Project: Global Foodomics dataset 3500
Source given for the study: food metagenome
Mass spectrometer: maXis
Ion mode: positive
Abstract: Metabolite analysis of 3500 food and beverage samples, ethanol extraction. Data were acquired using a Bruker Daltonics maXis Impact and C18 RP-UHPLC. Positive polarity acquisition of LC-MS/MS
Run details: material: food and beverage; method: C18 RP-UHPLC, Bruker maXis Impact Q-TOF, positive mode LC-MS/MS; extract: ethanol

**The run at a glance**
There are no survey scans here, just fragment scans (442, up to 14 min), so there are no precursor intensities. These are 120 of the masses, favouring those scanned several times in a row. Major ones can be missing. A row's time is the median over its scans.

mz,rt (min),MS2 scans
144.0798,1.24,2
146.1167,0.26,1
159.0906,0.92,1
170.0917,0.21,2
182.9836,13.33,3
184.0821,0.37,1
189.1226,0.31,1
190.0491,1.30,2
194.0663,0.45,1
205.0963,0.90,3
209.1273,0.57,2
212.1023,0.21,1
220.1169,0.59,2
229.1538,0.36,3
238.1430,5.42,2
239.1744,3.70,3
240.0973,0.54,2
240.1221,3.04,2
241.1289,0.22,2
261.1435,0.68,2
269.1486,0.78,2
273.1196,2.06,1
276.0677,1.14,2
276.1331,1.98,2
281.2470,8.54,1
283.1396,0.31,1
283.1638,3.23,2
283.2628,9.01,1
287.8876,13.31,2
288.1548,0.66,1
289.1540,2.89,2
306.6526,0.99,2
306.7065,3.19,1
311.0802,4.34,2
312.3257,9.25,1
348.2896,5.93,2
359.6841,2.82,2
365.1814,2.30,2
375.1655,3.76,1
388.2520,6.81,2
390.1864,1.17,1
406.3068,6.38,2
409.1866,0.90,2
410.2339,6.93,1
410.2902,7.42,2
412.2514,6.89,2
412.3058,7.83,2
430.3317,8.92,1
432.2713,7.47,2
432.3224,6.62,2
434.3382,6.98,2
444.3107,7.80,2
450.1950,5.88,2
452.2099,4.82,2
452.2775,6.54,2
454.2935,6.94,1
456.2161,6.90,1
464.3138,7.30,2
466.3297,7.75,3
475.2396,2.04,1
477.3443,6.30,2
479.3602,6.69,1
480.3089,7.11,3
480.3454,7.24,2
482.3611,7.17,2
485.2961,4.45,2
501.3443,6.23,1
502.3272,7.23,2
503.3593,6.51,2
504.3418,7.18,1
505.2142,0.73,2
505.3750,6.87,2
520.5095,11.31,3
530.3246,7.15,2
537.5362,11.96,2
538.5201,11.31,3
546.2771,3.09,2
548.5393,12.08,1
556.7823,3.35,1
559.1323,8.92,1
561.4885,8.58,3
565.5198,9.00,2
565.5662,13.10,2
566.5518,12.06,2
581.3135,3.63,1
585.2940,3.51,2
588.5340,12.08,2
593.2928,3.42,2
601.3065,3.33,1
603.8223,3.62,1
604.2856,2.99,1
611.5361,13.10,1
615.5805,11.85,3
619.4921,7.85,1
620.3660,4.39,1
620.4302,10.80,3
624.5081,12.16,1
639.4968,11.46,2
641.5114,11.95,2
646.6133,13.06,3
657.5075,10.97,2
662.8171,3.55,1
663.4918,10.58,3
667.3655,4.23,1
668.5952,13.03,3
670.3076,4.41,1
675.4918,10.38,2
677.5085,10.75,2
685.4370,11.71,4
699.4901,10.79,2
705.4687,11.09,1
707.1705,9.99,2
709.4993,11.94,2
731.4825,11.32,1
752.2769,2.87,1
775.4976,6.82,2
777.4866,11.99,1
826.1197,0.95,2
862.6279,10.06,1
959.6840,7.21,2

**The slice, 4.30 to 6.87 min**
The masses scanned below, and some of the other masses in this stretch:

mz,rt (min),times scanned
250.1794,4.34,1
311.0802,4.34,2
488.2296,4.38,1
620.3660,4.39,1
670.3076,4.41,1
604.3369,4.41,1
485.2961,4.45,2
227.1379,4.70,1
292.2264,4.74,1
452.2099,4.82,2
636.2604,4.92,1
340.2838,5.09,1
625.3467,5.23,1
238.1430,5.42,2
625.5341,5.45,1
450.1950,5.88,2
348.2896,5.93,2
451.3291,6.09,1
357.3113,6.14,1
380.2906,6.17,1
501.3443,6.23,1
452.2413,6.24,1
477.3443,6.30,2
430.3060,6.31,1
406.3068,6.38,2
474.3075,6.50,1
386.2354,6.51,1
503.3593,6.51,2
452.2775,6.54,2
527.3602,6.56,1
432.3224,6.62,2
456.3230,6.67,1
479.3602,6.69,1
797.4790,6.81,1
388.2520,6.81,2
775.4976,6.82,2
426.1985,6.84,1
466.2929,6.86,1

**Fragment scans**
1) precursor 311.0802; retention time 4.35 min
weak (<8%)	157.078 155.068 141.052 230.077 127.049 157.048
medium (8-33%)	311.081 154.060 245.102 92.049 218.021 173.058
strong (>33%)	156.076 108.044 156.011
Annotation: [M+H]+ of C12H14N4O4S, probably Sulfadimethoxine, COc1cc(NS(=O)(=O)c2ccc(N)cc2)nc(OC)n1. Confidence 0.79.
Structure candidates for C12H14N4O4S [M+H]+, most likely first:
- 0.79 Sulfadimethoxine, COc1cc(NS(=O)(=O)c2ccc(N)cc2)nc(OC)n1
- 0.09 sulphamoprine, COc1cc(OC)nc(NS(=O)(=O)c2ccc(N)cc2)n1
- 0.05 Sulfadoxine, COc1ncnc(NS(=O)(=O)c2ccc(N)cc2)c1OC
- 0.07 other
Fragment ions:
- 92.049 C6H6N+
- 108.044 C6H6NO+
- 154.060 C6H8N3O2+
- 156.011 C6H6NO2S+
- 156.076 C6H10N3O2+
- 218.021 C6H8N3O4S+
- 245.102 C12H13N4O2+
- 311.081 C12H15N4O4S+ precursor

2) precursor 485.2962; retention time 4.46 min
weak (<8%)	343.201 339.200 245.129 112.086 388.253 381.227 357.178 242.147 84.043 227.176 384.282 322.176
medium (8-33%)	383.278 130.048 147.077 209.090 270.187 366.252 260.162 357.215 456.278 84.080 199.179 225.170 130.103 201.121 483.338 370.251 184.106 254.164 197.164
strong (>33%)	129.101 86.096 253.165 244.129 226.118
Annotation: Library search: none. Formula: undetermined. Small ions: 86.096 C5H12N+, 84.080 C5H10N+. Possible markers: 86.096 (leucine or isoleucine immonium).

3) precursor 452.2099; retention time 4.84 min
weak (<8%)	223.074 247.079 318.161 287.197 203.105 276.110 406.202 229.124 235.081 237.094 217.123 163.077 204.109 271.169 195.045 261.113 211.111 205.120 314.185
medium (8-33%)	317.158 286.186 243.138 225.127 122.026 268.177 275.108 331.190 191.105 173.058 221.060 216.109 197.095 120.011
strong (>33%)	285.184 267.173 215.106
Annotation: C23H34NO6S+; most likely C23H33NO6S as [M+H]+. No structure assigned. Confidence 0.91. Class: Prenol lipids.
Fragment ions:
- 120.011 C3H6NO2S+
- 122.026 C3H8NO2S+
- 163.077 C7H15O2S+
- 173.058 C11H9O2+
- 191.105 C12H15O2+
- 195.045 C10H11O2S+
- 197.095 C14H13O+
- 203.105 C13H15O2+
- 211.111 C15H15O+
- 215.106 C14H15O2+
- 217.123 C14H17O2+
- 223.074 C15H11O2+
- 225.127 C16H17O+
- 229.124 C12H21O2S+
- 237.094 C13H17O2S+
- 247.079 C14H15O2S+
- 267.173 C19H23O+
- 271.169 C18H23O2+
- 275.108 C16H19O2S+
- 285.184 C19H25O2+
- 317.158 C19H25O2S+
- 406.202 C22H32NO4S+

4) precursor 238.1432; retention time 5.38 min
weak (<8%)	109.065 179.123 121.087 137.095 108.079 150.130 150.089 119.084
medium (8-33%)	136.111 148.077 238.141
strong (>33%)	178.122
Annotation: C13H20NO3+; most likely C13H19NO3 as [M+H]+. No structure assigned. Confidence 0.86.
Fragment ions:
- 109.065 C7H9O+
- 136.111 C9H14N+
- 137.095 C9H13O+
- 178.122 C11H16NO+
- 238.141 C13H20NO3+ precursor

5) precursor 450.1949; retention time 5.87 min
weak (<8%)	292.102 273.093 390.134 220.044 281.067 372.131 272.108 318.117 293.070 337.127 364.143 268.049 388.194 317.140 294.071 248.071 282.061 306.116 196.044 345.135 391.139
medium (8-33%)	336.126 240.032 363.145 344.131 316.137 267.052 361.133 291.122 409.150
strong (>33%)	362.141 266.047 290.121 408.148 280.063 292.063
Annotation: Tentative composition C23H32NO6S+. Confidence 0.75.
Fragment ions:
- 240.032 C10H10NO4S+
- 266.047 C12H12NO4S+
- 272.108 C16H18NOS+
- 273.093 C16H17O2S+
- 280.063 C13H14NO4S+
- 290.121 C16H20NO2S+
- 292.063 C14H14NO4S+
- 316.137 C18H22NO2S+
- 318.117 C17H20NO3S+
- 336.126 C17H22NO4S+
- 344.131 C19H22NO3S+
- 362.141 C19H24NO4S+
- 388.194 C22H30NO3S+
- 390.134 C20H24NO5S+
- 408.148 C20H26NO6S+

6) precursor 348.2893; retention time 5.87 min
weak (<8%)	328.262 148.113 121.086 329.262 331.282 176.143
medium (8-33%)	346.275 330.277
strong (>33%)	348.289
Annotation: Composition C22H38NO2+; not identified further.

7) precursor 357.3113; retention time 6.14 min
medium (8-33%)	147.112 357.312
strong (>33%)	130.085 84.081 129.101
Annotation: C20H41N2O3+; most likely C20H40N2O3 as [M+H]+. No structure assigned. Confidence 0.96.
Structure candidates for C20H40N2O3 [M+H]+, most likely first:
- 0.13 N6-myristoyl lysine, CCCCCCCCCCCCCC(=O)NCCCCC(N)C(=O)O
- 0.13 Lys-C14:0, CCCCCCCCCCCCCC(=O)NC(CCCCN)C(=O)O
- 0.74 other
Fragment ions:
- 84.081 C5H10N+
- 129.101 C6H13N2O+
- 130.085 C6H12NO2+
- 147.112 C6H15N2O2+
- 357.312 C20H41N2O3+ precursor

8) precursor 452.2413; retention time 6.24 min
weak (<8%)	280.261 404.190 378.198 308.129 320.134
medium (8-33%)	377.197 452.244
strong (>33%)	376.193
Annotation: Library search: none. Ranked ion formulas (unconfirmed): C18H40NNaO8P+ 0.75. The first would be C18H40NO8P as [M+Na]+.

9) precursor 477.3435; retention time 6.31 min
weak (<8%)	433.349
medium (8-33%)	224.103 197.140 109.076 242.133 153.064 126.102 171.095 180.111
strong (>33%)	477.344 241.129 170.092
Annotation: C26H45N4O4+; most likely C26H44N4O4 as [M+H]+. No structure assigned. Confidence 0.94.
Structure candidates for C26H44N4O4 [M+H]+, most likely first:
- 0.22 CCCCCCC=CCCCCCCCC(=O)NCCC(=O)NC(Cc1cncn1C)C(=O)O (in silico)
- 0.78 other
Fragment ions:
- 109.076 C6H9N2+
- 126.102 C6H12N3+
- 153.064 C7H9N2O2+
- 170.092 C7H12N3O2+
- 224.103 C10H14N3O3+
- 241.129 C10H17N4O3+
- 433.349 C25H45N4O2+
- 477.344 C26H45N4O4+ precursor

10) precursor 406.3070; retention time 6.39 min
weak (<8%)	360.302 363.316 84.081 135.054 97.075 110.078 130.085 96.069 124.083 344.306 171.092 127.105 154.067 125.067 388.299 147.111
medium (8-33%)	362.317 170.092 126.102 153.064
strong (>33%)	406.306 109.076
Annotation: C23H40N3O3+; most likely C23H39N3O3 as [M+H]+. No structure assigned. Confidence 0.97.
Fragment ions:
- 84.081 C5H10N+
- 97.075 C5H9N2+
- 109.076 C6H9N2+
- 126.102 C6H12N3+
- 130.085 C6H12NO2+
- 135.054 C7H7N2O+
- 147.111 C6H15N2O2+
- 153.064 C7H9N2O2+
- 170.092 C7H12N3O2+
- 171.092 C11H11N2+
- 344.306 C22H38N3+
- 360.302 C22H38N3O+
- 362.317 C22H40N3O+
- 406.306 C23H40N3O3+ precursor

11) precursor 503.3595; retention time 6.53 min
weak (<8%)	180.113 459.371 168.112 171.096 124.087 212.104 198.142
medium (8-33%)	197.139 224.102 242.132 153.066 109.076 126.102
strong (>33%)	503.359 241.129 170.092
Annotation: C28H47N4O4+; most likely C28H46N4O4 as [M+H]+. No structure assigned. Confidence 0.94.
Structure candidates for C28H46N4O4 [M+H]+, most likely first:
- 0.22 CCCCCC=CCC=CCCCCCCCC(=O)NCCC(=O)NC(Cc1cncn1C)C(=O)O (in silico)
- 0.78 other
Fragment ions:
- 109.076 C6H9N2+
- 126.102 C6H12N3+
- 153.066 C7H9N2O2+
- 168.112 C8H14N3O+
- 170.092 C7H12N3O2+
- 180.113 C9H14N3O+
- 197.139 C9H17N4O+
- 224.102 C10H14N3O3+
- 241.129 C10H17N4O3+
- 459.371 C27H47N4O2+
- 503.359 C28H47N4O4+ precursor

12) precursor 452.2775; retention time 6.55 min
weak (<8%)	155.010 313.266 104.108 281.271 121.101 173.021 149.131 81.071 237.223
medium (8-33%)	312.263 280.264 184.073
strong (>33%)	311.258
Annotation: Composition C21H43NO7P+; not identified further. Confidence 0.99. Class: Glycerophospholipids.
Fragment ions:
- 104.108 C5H14NO+
- 121.101 C9H13+
- 155.010 C3H8O5P+
- 184.073 C5H15NO4P+
- 280.264 C18H34NO+
- 311.258 C19H35O3+

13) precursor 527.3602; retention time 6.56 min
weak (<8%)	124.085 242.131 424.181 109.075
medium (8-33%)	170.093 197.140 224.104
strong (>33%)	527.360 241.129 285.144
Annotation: C30H47N4O4+; most likely C30H46N4O4 as [M+H]+. No structure assigned. Confidence 0.86.
Structure candidates for C30H46N4O4 [M+H]+, most likely first:
- 0.19 CCCCCC=CCC=CCC=CCC=CCCCC(=O)NCCC(=O)NC(Cc1cncn1C)C(=O)O (in silico)
- 0.81 other
Fragment ions:
- 109.075 C6H9N2+
- 241.129 C10H17N4O3+
- 527.360 C30H47N4O4+ precursor

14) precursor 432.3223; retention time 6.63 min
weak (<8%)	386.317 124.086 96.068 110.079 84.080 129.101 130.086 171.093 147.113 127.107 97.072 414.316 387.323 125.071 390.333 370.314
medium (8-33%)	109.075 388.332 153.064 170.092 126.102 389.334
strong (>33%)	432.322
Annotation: C25H42N3O3+; most likely C25H41N3O3 as [M+H]+. No structure assigned. Confidence 0.98.
Fragment ions:
- 84.080 C5H10N+
- 109.075 C6H9N2+
- 124.086 C6H10N3+
- 125.071 C6H9N2O+
- 126.102 C6H12N3+
- 129.101 C6H13N2O+
- 130.086 C6H12NO2+
- 147.113 C6H15N2O2+
- 153.064 C7H9N2O2+
- 170.092 C7H12N3O2+
- 386.317 C24H40N3O+
- 388.332 C24H42N3O+
- 432.322 C25H42N3O3+ precursor

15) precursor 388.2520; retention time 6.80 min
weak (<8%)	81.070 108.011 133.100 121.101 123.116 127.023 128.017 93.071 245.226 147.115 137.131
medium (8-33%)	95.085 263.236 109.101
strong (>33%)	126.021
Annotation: [M+H]+ of FA 18:2 amide of taurine, C20H37NO4S; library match, given at the level the spectrum supports.
Fragment ions:
- 81.070 C6H9+
- 93.071 C7H9+
- 95.085 C7H11+
- 108.011 C2H6NO2S+
- 109.101 C8H13+
- 121.101 C9H13+
- 123.116 C9H15+
- 126.021 C2H8NO3S+
- 128.017 C5H6NOS+
- 133.100 C10H13+
- 137.131 C10H17+
- 245.226 C18H29+
- 263.236 C18H31O+

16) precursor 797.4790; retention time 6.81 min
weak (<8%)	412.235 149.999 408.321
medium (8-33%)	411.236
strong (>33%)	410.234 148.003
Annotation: Appears at about the same time as scan 15, and the two masses fit one molecule, C20H37NO4S, as [M+H]+ there and [2M+Na]+ here. Probably FA 18:2 amide of taurine, C20H37NO4S, as [2M+Na]+. Another ion of the same compound would help confirm this. Confidence 0.75.
Fragment ions:
- 149.999 C5H5NNaOS+

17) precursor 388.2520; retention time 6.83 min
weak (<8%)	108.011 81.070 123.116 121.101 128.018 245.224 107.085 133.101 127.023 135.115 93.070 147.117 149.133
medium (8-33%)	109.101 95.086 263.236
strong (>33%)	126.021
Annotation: FA 18:2 amide of taurine, C20H37NO4S, [M+H]+ (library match).
Fragment ions:
- 81.070 C6H9+
- 93.070 C7H9+
- 95.086 C7H11+
- 107.085 C8H11+
- 108.011 C2H6NO2S+
- 109.101 C8H13+
- 121.101 C9H13+
- 123.116 C9H15+
- 126.021 C2H8NO3S+
- 133.101 C10H13+
- 135.115 C10H15+
- 147.117 C11H15+
- 149.133 C11H17+
- 245.224 C18H29+
- 263.236 C18H31O+

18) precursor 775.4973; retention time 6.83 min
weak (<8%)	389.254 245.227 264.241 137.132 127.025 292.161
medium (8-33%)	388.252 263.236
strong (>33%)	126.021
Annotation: Comes out with scan 15, and the two masses fit one molecule, C20H37NO4S, as [M+H]+ there and [2M+H]+ here. A weak lead: FA 18:2 amide of taurine, C20H37NO4S, [2M+H]+. Another ion of the same compound would help confirm this. Confidence 0.60.
Fragment ions:
- 126.021 C2H8NO3S+
- 263.236 C18H31O+

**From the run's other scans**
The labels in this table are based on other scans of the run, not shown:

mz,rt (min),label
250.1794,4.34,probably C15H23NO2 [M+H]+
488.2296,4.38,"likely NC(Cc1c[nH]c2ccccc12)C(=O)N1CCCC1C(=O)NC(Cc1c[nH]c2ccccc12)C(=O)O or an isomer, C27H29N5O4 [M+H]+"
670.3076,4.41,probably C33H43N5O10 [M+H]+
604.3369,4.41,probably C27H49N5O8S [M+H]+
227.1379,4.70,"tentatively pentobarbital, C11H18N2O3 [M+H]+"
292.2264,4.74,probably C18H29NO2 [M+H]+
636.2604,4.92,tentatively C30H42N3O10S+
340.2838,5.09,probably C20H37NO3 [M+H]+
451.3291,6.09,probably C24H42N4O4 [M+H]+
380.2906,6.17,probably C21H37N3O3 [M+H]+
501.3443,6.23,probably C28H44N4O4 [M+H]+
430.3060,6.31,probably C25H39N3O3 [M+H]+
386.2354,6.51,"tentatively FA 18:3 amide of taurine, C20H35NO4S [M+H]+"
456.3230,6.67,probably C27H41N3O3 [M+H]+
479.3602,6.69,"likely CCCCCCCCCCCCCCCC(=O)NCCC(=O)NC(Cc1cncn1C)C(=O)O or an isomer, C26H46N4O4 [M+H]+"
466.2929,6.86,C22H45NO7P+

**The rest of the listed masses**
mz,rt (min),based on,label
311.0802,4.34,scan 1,"likely Sulfadimethoxine, C12H14N4O4S [M+H]+, often an added standard"
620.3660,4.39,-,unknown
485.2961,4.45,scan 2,unknown
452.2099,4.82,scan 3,probably C23H33NO6S [M+H]+
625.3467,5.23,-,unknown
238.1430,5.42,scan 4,probably C13H19NO3 [M+H]+
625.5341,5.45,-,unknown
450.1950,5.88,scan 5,tentatively C23H32NO6S+
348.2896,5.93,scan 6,probably C22H38NO2+
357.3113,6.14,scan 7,probably C20H40N2O3 [M+H]+
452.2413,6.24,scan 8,unknown
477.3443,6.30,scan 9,probably C26H44N4O4 [M+H]+
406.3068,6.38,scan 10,probably C23H39N3O3 [M+H]+
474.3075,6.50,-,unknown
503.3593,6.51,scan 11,probably C28H46N4O4 [M+H]+
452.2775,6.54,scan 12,C21H43NO7P+
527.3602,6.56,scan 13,probably C30H46N4O4 [M+H]+
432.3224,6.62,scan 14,probably C25H41N3O3 [M+H]+
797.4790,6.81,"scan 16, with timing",probably [2M+Na]+ of the molecule that gives 388.2520 (putatively FA 18:2 amide of taurine)
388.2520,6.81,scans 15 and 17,"putatively FA 18:2 amide of taurine, C20H37NO4S [M+H]+"
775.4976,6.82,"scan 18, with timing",probably [2M+H]+ of the molecule that gives 388.2520 (putatively FA 18:2 amide of taurine)
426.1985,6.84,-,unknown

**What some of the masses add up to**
- At 6.81 min, 3 masses probably come from one molecule, putatively FA 18:2 amide of taurine (C20H37NO4S): 388.2520 [M+H]+, 775.4976 [2M+H]+ and 797.4790 [2M+Na]+.